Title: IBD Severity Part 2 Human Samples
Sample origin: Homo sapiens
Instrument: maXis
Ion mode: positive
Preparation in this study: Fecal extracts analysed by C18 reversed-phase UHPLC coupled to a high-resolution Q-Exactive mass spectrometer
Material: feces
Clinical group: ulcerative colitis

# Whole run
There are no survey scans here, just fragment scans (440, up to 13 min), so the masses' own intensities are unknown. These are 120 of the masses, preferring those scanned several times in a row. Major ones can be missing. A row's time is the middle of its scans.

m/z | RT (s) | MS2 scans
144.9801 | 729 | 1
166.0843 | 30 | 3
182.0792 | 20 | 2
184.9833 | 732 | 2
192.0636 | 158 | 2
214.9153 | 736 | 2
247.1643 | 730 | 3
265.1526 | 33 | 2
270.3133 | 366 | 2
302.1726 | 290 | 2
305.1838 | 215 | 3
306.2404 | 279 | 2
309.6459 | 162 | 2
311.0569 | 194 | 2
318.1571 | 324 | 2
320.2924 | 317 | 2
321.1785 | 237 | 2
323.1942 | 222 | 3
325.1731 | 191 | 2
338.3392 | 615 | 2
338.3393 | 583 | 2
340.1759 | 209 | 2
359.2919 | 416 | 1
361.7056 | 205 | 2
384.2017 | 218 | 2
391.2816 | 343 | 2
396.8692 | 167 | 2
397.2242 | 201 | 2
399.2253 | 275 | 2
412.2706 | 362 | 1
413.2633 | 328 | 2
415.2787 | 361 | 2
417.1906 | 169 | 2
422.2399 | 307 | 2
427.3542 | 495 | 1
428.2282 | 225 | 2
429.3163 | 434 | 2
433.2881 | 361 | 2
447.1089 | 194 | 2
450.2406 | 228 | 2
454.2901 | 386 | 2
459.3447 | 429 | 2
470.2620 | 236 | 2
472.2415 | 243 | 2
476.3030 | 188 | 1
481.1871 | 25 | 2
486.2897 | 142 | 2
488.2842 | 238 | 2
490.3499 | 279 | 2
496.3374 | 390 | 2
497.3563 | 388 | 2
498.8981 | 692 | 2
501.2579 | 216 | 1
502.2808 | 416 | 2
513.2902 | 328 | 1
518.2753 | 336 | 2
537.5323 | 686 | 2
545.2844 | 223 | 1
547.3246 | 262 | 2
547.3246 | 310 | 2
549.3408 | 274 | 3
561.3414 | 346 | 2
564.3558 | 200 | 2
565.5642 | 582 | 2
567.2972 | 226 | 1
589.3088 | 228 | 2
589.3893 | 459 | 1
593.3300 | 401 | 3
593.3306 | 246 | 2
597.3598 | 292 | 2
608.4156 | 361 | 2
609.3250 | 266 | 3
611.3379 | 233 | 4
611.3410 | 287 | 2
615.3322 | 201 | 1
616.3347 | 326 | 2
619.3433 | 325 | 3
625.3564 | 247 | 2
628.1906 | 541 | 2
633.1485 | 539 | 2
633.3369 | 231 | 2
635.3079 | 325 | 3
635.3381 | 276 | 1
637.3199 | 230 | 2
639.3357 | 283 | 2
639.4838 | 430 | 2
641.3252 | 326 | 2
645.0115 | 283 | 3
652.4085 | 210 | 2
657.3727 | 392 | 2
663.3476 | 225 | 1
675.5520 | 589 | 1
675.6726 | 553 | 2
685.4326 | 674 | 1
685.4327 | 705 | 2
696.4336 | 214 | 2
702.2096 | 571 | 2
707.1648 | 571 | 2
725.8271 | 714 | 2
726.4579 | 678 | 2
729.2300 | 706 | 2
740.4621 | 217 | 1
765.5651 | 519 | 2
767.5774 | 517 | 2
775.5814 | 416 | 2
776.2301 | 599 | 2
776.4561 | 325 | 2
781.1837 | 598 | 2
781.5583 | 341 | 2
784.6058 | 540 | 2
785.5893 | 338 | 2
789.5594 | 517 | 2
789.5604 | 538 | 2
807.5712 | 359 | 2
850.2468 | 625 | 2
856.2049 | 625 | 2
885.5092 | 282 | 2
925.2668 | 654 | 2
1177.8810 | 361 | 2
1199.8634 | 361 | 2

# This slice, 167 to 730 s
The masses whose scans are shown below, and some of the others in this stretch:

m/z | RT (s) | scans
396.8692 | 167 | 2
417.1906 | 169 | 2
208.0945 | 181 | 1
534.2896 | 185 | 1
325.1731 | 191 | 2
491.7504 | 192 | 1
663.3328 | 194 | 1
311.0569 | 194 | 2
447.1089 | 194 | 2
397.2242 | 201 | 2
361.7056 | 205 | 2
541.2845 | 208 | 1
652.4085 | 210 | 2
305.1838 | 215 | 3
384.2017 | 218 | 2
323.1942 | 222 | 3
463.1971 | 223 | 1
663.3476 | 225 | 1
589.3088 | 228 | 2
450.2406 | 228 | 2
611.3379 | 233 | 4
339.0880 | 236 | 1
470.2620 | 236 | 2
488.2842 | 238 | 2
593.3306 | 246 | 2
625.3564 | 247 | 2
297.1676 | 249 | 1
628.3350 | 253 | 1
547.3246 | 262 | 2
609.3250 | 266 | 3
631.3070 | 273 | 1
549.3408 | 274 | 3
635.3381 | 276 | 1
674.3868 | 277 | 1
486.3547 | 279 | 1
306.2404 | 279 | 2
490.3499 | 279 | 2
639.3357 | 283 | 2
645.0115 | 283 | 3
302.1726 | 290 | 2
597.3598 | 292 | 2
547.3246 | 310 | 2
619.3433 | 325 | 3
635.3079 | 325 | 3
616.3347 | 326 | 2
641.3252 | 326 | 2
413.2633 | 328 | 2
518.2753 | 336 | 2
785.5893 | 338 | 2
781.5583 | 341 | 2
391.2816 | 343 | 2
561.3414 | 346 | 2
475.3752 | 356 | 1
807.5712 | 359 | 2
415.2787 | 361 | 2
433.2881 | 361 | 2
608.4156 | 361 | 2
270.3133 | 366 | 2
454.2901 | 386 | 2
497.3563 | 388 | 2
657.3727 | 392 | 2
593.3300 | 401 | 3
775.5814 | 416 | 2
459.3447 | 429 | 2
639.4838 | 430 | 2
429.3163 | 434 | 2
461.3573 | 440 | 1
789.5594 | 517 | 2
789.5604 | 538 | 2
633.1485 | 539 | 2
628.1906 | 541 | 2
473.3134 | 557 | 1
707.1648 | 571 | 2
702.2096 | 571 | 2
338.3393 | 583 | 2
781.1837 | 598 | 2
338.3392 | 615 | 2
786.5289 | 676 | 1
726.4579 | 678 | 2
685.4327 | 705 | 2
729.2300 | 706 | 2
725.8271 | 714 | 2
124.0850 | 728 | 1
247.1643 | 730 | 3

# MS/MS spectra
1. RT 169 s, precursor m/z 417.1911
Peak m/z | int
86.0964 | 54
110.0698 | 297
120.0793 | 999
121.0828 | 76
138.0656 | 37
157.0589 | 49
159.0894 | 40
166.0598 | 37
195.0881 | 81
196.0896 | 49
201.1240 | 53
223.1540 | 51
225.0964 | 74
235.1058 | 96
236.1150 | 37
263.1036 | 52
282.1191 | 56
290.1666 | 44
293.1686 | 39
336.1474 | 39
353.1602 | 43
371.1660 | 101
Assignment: By mass alone: 120.0793 C8H10N+, 110.0698 C5H8N3+, 86.0964 C5H12N+. No formula scored well. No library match.

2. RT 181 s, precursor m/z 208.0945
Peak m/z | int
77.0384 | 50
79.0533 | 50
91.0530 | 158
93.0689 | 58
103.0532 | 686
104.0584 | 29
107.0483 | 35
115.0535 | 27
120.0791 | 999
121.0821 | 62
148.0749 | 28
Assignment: Likely N-acetylphenylalanine, CC(=O)NC(Cc1ccccc1)C(=O)O (C11H13NO3, [M+H]+). Likely class: Carboxylic acids and derivatives.
Ranked candidates for C11H13NO3 [M+H]+: N-acetylphenylalanine, CC(=O)NC(Cc1ccccc1)C(=O)O: 0.77; 2-acetamido-2-cyclohepta-2,4,6-trien-1-ylacetic acid, CC(=O)NC(C(=O)O)C1C=CC=CC=C1: 0.05; none of these: 0.18
Fragment ions: m/z 77.0384 C6H5+ phenyl; m/z 79.0533 C6H7+ (C5H7NO3 lost); m/z 91.0530 C7H7+ benzyl/tropylium; m/z 93.0689 C7H9+ (C4H5NO3 lost); m/z 103.0532 C8H7+ (C3H7NO3 lost); m/z 120.0791 C8H10N+ phenylalanine immonium

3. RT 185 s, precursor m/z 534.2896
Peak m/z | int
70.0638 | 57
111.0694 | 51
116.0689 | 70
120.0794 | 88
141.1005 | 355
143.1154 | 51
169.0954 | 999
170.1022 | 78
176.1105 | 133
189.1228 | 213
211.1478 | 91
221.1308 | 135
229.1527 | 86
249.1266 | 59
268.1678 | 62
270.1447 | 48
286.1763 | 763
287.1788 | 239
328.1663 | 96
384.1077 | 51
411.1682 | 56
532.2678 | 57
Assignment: By mass alone: 120.0794 C8H10N+, 116.0689 C5H10NO2+, 70.0638 C4H8N+. No formula scored well. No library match.

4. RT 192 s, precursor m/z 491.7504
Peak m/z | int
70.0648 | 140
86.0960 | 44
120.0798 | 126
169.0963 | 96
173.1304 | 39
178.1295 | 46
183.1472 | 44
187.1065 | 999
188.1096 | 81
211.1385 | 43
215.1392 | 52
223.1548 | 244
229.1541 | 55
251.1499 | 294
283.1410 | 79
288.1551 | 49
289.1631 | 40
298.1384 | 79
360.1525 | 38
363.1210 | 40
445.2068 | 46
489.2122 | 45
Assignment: By mass alone: 120.0798 C8H10N+, 70.0648 C4H8N+. No formula scored well. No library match.

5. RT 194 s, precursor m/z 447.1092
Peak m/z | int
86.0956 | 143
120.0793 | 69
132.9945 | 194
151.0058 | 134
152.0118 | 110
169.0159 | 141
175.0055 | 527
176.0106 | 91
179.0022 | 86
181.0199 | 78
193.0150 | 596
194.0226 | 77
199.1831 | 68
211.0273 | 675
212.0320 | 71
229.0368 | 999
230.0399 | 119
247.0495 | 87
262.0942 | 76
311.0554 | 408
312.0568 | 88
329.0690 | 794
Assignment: By mass alone: 120.0793 C8H10N+, 86.0956 C5H12N+. No formula scored well. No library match.

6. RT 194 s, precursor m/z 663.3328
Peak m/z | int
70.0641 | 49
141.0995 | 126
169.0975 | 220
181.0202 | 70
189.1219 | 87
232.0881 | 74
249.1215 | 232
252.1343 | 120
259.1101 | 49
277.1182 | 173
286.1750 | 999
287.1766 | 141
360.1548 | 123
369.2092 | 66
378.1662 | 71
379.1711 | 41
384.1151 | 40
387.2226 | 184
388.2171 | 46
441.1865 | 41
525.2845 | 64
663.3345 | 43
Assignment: Ion C31H47N6O10+, likely [M+H]+ of C31H46N6O10; structure open.
Ranked candidates for C31H46N6O10 [M+H]+: CC(NC(=O)C1CCCN1C(=O)C(NC(=O)C(Cc1ccccc1)NC(=O)C(N)CCC(=O)O)C(C)O)C(=O)NC(C(=O)O)C(C)C (in silico): 0.19; none of these: 0.81
Fragment ions: m/z 70.0641 C4H8N+; m/z 189.1219 C8H17N2O3+; m/z 249.1215 C13H17N2O3+; m/z 378.1662 C23H24NO4+; m/z 384.1151 C19H18N3O6+; m/z 663.3345 precursor

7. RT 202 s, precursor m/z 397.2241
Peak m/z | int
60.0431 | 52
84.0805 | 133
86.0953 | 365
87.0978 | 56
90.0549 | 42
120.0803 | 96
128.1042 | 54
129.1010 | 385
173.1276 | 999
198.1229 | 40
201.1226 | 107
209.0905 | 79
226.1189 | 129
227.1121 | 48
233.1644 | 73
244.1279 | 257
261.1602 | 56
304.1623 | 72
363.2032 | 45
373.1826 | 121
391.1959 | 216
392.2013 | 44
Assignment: By mass alone: 120.0803 C8H10N+, 86.0953 C5H12N+, 84.0805 C5H10N+, 60.0431 C2H6NO+. No formula scored well. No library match.

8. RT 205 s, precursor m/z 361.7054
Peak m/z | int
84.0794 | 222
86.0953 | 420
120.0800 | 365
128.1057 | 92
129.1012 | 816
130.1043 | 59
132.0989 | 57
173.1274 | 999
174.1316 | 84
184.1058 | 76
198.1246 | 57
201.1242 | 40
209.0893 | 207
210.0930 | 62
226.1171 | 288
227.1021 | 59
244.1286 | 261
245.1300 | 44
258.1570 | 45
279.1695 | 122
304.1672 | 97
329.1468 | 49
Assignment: By mass alone: 120.0800 C8H10N+, 86.0953 C5H12N+, 84.0794 C5H10N+. No formula scored well. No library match.

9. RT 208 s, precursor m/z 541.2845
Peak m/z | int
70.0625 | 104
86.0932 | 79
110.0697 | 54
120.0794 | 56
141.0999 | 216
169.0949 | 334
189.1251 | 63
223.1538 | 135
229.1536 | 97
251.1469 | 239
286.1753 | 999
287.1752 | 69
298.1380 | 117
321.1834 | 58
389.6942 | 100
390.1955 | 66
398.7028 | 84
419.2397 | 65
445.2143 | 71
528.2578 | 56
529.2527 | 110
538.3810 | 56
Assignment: By mass alone: 120.0794 C8H10N+, 110.0697 C5H8N3+. No formula scored well. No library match.

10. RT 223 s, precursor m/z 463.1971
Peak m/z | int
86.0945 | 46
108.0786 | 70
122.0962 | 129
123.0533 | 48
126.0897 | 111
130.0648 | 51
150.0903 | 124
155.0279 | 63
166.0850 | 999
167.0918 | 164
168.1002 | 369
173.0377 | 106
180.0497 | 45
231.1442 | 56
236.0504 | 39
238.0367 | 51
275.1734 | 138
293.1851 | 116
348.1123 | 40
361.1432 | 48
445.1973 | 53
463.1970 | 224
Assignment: By mass alone: 150.0903 C9H12NO+, 130.0648 C9H8N+, 122.0962 C8H12N+. No formula scored well. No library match.

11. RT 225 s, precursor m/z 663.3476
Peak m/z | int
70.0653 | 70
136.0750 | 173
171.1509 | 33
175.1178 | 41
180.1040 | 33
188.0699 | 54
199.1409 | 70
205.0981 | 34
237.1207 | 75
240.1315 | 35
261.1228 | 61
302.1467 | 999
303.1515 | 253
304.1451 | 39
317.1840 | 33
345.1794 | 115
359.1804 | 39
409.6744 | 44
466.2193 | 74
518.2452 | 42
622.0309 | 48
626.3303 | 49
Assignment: [M+H]+ of C35H46N6O7; probably Tynorphin, CC(C)C(N)C(=O)NC(C(=O)NC(Cc1ccc(O)cc1)C(=O)N1CCCC1C(=O)NC(Cc1c[nH]c2ccccc12)C(=O)O)C(C)C or a near isomer.
Fragment ions: m/z 70.0653 C4H8N+; m/z 136.0750 C8H10NO+; m/z 175.1178 C6H15N4O2+; m/z 188.0699 C11H10NO2+; m/z 237.1207 C12H17N2O3+; m/z 302.1467 C16H20N3O3+; m/z 466.2193 C27H32NO6+ (C8H15N5O lost)

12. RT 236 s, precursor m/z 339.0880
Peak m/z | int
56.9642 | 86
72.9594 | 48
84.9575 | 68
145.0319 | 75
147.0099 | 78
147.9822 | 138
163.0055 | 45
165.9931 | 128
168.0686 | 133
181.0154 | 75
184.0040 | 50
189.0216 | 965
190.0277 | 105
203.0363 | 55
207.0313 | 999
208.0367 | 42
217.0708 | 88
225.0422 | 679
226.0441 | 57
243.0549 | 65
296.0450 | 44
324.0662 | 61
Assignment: Likely siloxane background ion.

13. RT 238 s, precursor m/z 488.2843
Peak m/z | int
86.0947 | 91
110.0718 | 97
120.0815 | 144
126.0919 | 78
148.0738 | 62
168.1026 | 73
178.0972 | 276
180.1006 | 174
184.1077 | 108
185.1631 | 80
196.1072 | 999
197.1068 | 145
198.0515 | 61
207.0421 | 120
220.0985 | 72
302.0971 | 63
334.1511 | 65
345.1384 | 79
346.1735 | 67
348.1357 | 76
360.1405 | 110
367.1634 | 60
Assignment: By mass alone: 86.0947 C5H12N+. No formula scored well. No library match.

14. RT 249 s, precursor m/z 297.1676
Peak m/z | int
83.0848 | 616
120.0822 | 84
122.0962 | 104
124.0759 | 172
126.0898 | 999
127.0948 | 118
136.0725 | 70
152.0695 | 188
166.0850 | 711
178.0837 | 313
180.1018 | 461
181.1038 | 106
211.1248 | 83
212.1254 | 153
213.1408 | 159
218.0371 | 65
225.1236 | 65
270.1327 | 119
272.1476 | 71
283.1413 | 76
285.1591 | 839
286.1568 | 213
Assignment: By mass alone: 122.0962 C8H12N+, 83.0848 C6H11+. No formula scored well. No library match.

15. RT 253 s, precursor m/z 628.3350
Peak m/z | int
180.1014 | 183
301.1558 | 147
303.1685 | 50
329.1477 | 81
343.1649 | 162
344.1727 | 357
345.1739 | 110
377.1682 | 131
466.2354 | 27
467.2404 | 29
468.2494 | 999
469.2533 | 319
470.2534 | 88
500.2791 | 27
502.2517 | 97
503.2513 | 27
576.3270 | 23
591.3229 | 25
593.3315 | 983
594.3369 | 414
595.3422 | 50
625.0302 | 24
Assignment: Tentative formulas, best first: C35H51NO7P+ 0.24. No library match.

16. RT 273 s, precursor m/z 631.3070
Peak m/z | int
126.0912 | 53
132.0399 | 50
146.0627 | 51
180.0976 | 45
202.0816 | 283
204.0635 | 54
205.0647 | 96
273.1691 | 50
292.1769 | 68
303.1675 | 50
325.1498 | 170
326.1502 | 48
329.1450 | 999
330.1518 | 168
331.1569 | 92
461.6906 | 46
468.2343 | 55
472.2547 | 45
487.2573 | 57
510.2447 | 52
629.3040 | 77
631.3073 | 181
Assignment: Ion formula probably C33H44N4NaO7+.
Ranked candidates for C33H44N4O7 [M+Na]+: CCC1=C(C)C(Cc2[nH]c(Cc3[nH]c(CC4NC(=O)C(C)=C4CCO)c(C)c3CCC(=O)O)c(CCC(=O)O)c2C)NC1=O: 0.25; none of these: 0.75
Fragment ions: m/z 126.0912 C7H12NO+; m/z 180.0976 C8H15NNaO2+; m/z 204.0635 C11H10NO3+; m/z 273.1691 C15H21N4O+; m/z 330.1518 C15H24NO7+; m/z 487.2573 C30H35N2O4+ (C3H9N2NaO3 lost)

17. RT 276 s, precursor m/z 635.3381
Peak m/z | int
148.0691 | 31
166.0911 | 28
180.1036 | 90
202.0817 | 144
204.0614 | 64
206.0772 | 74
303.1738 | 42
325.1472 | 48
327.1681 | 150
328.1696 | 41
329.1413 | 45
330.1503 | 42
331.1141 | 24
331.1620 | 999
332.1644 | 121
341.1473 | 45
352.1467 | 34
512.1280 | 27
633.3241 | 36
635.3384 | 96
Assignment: Ion formula probably C33H48N4NaO7+. This ion alone may not settle the call.
Fragment ions: m/z 204.0614 C9H11NNaO3+; m/z 206.0772 C9H13NNaO3+; m/z 635.3384 precursor

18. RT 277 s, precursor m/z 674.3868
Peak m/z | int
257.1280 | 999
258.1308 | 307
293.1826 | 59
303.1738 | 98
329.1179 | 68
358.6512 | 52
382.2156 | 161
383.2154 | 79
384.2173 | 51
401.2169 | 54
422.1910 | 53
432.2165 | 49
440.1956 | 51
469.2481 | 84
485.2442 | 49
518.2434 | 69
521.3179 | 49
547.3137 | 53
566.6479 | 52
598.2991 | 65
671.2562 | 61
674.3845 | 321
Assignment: Ion formula probably C38H52N5O6+.

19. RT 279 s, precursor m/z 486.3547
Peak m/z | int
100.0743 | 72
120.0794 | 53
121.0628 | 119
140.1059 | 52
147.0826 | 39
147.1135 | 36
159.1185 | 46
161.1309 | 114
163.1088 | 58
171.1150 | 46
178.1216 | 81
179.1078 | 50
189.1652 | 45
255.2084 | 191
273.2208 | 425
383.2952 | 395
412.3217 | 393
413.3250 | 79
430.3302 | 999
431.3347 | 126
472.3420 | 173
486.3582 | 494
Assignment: Ion formula probably C30H48NO4+.

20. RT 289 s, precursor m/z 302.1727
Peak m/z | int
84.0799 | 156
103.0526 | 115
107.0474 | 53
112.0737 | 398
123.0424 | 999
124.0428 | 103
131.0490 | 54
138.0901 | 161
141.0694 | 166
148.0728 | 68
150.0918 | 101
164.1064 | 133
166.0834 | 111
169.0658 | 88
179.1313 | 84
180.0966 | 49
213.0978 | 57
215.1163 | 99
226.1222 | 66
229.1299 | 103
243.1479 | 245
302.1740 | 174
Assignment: Ion C18H24NO3+, likely [M+H]+ of C18H23NO3; structure open.
Ranked candidates for C18H23NO3 [M+H]+: O=C(C=CC=CCCc1ccc(O)c(O)c1)N1CCCCC1 (in silico): 0.17; none of these: 0.83
Fragment ions: m/z 84.0799 C5H10N+; m/z 103.0526 C8H7+ (C10H17NO3 lost); m/z 107.0474 C7H7O+ (C11H17NO2 lost); m/z 112.0737 C6H10NO+ (C12H14O2 lost); m/z 123.0424 C7H7O2+ (C11H17NO lost); m/z 138.0901 C8H12NO+ (C10H12O2 lost); m/z 141.0694 C11H9+ (C7H15NO3 lost); m/z 164.1064 C10H14NO+ (C8H10O2 lost); m/z 302.1740 precursor

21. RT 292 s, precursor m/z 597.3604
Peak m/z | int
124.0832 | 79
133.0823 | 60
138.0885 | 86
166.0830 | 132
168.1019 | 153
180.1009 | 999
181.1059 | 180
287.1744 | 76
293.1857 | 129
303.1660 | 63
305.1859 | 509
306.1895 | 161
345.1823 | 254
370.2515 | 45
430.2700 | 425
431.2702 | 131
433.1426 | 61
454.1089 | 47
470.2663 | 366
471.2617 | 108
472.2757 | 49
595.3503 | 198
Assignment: Likely Stercobilinogen, CCC1C(=O)NC(Cc2[nH]c(Cc3[nH]c(CC4NC(=O)C(C)C4CC)c(C)c3CCC(=O)O)c(CCC(=O)O)c2C)C1C (C33H48N4O6, [M+H]+).
Ranked candidates for C33H48N4O6 [M+H]+: Stercobilinogen, CCC1C(=O)NC(Cc2[nH]c(Cc3[nH]c(CC4NC(=O)C(C)C4CC)c(C)c3CCC(=O)O)c(CCC(=O)O)c2C)C1C: 0.73; none of these: 0.27
Fragment ions: m/z 180.1009 C10H14NO2+; m/z 287.1744 C17H23N2O2+; m/z 303.1660 C17H23N2O3+; m/z 345.1823 C24H25O2+; m/z 370.2515 C27H32N+; m/z 430.2700 C29H36NO2+ (C4H13N3O4 lost); m/z 470.2663 C31H36NO3+; m/z 471.2617 C30H35N2O3+; m/z 472.2757 C26H38N3O5+ (C7H11NO lost)

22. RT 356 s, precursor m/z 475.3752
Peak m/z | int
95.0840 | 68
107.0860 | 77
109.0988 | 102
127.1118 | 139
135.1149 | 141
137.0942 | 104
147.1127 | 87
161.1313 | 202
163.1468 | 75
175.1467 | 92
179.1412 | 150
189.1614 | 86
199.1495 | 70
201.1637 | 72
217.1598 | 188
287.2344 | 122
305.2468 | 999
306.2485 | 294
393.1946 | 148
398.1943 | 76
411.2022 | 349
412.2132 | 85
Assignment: By mass alone: 163.1468 C12H19+, 161.1313 C12H17+, 135.1149 C10H15+, 95.0840 C7H11+. No formula scored well. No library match.

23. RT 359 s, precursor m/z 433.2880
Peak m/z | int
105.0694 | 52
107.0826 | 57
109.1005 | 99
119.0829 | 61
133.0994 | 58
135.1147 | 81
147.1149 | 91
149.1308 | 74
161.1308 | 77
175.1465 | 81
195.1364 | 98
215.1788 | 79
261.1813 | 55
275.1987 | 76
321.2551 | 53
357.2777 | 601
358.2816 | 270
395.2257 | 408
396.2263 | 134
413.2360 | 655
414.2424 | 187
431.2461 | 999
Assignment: Composition C24H42NaO5+; not identified further. This ion alone may not settle the call. Much of the strong signal is not assigned to this ion.

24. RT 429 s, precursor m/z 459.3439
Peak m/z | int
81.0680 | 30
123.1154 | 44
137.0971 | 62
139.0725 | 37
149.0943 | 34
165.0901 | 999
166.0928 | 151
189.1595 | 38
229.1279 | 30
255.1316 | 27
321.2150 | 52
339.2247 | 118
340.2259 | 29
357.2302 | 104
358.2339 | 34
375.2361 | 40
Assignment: Ion formula probably C29H47O4+. The call may need more than this one scan.
Ranked candidates for C29H46O4 [M+H]+: CC(=CCCC(C)CCCC(C)CCCC1(C)CCc2c(C)c(O)c(C)c(C)c2O1)C(=O)O (in silico): 0.06; Cc1c(C)c2c(c(C=O)c1O)CCC(C)(C(=O)CCC(C)CCCC(C)CCCC(C)C)O2: 0.04; none of these: 0.90
Fragment ions: m/z 123.1154 C9H15+; m/z 165.0901 C10H13O2+

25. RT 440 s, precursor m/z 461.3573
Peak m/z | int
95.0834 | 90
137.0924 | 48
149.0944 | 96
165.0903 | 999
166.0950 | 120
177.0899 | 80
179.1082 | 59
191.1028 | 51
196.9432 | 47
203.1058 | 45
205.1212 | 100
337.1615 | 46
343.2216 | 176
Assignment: Ion C29H49O4+, likely [M+H]+ of C29H48O4; structure open. Likely class: Prenol lipids.
Ranked candidates for C29H48O4 [M+H]+: 13'-carboxy-alpha-tocopherol, Cc1c(C)c2c(c(C)c1O)CCC(C)(CCCC(C)CCCC(C)CCCC(C)C(=O)O)O2: 0.47; Cc1c(O)cc2c(c1C)OC(C)(CCCC(C)C(CCC(C)CCCC(C)C)C(=O)O)CC2: 0.05; none of these: 0.48
Fragment ions: m/z 149.0944 C10H13O+; m/z 165.0903 C10H13O2+; m/z 177.0899 C11H13O2+; m/z 203.1058 C13H15O2+; m/z 205.1212 C13H17O2+

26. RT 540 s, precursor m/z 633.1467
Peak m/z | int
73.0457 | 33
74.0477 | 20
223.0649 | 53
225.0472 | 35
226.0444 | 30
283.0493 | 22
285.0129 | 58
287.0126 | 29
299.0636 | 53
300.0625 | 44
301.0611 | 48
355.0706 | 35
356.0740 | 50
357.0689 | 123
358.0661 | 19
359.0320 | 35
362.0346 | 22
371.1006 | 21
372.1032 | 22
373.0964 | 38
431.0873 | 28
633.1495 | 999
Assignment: Likely siloxane background ion. This scan alone may not settle the call.

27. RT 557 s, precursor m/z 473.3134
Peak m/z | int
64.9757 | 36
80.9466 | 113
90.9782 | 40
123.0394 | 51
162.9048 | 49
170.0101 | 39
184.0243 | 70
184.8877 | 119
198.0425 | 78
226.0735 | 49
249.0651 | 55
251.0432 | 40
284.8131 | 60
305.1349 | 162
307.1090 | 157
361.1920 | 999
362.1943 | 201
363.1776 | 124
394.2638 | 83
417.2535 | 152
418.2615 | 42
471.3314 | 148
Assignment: Ion formula probably C31H41N2O2+.

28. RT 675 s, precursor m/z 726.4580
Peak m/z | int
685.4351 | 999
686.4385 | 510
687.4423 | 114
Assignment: Tentative formulas, best first: C35H68NO14+ 0.09. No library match.

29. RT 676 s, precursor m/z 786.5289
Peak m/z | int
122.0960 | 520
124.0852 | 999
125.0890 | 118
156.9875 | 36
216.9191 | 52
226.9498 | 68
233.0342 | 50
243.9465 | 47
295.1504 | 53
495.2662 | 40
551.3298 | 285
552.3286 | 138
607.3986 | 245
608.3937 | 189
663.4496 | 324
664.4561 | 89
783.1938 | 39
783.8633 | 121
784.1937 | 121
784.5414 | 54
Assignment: By mass alone: 124.0852 C6H10N3+, 122.0960 C8H12N+. No formula scored well. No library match.

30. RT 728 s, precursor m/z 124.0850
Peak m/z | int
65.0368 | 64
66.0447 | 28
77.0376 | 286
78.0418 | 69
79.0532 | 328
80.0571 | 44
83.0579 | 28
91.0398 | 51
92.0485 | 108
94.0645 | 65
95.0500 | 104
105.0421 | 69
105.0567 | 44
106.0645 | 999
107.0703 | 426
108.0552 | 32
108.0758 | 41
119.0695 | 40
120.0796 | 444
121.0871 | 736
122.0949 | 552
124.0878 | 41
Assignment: By mass alone: 94.0645 C6H8N+, 92.0485 C6H6N+, 79.0532 C6H7+, 77.0376 C6H5+. No formula scored well. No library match.

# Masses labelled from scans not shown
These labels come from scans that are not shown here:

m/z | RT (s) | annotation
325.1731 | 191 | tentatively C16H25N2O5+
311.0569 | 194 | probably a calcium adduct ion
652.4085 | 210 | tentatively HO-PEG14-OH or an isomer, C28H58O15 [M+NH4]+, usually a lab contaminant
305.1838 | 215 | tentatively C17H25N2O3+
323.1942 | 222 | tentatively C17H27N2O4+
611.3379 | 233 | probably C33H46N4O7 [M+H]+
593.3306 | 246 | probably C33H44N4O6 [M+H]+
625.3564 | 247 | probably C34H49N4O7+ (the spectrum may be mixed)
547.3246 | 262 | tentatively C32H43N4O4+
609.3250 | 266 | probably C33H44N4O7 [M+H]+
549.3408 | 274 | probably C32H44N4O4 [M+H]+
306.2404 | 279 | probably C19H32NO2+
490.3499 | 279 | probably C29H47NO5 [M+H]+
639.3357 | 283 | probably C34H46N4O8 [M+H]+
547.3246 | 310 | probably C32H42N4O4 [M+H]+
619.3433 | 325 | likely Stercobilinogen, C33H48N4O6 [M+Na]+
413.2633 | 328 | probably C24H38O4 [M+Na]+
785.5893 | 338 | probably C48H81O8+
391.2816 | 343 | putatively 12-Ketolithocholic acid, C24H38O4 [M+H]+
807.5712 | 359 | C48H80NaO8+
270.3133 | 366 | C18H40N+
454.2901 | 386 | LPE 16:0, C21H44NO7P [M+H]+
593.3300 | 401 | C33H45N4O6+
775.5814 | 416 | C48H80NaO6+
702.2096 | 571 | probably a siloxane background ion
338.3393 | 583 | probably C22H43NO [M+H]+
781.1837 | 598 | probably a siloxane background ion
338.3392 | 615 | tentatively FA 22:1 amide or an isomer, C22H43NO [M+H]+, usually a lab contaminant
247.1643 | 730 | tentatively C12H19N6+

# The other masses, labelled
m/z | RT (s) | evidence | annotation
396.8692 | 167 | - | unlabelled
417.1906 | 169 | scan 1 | unlabelled
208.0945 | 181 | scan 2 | likely N-acetylphenylalanine, C11H13NO3 [M+H]+
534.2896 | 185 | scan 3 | unlabelled
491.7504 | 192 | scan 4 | unlabelled
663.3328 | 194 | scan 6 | probably C31H46N6O10 [M+H]+
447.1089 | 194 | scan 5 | unlabelled
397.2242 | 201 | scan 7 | unlabelled
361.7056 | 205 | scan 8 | unlabelled
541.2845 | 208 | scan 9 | unlabelled
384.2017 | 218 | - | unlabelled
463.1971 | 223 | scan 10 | unlabelled
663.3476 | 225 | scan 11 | likely Tynorphin or an isomer, C35H46N6O7 [M+H]+
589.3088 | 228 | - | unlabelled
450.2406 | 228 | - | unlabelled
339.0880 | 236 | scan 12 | probably a siloxane background ion
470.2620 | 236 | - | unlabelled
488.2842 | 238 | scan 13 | unlabelled
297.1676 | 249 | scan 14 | unlabelled
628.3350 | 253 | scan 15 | unlabelled
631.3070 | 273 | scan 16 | tentatively C33H44N4NaO7+
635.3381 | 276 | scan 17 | tentatively C33H48N4NaO7+
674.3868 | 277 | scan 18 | tentatively C38H52N5O6+
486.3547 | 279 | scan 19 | tentatively C30H48NO4+
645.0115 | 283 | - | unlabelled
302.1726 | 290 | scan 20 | probably C18H23NO3 [M+H]+
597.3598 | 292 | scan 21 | likely Stercobilinogen, C33H48N4O6 [M+H]+
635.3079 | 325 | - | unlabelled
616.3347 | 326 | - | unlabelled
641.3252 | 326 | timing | probably [M+2Na-H]+ of the molecule that gives 619.3433 (likely Stercobilinogen)
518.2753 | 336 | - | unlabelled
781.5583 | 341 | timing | probably [2M+H]+ of the molecule that gives 391.2816 (putatively 12-Ketolithocholic acid)
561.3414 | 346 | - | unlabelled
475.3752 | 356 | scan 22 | unlabelled
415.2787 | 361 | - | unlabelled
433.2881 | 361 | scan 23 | probably C24H42NaO5+ (the spectrum may be mixed)
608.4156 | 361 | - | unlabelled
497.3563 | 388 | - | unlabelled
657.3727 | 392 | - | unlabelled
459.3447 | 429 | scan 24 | tentatively C29H47O4+
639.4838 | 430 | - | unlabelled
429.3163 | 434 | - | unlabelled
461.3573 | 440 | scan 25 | probably C29H48O4 [M+H]+
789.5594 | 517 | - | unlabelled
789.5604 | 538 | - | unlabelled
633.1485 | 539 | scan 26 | probably a siloxane background ion
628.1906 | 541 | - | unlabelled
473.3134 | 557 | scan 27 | tentatively C31H41N2O2+
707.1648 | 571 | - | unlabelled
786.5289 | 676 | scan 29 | unlabelled
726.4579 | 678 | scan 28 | unlabelled
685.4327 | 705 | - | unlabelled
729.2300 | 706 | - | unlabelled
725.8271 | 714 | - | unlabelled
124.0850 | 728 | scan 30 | unlabelled

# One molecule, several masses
- At 325 s, 2 masses probably come from one molecule, likely Stercobilinogen (C33H48N4O6): 619.3433 [M+Na]+ and 641.3252 [M+2Na-H]+.
- At 343 s, 2 masses probably come from one molecule, putatively 12-Ketolithocholic acid (C24H38O4): 391.2816 [M+H]+ and 781.5583 [2M+H]+.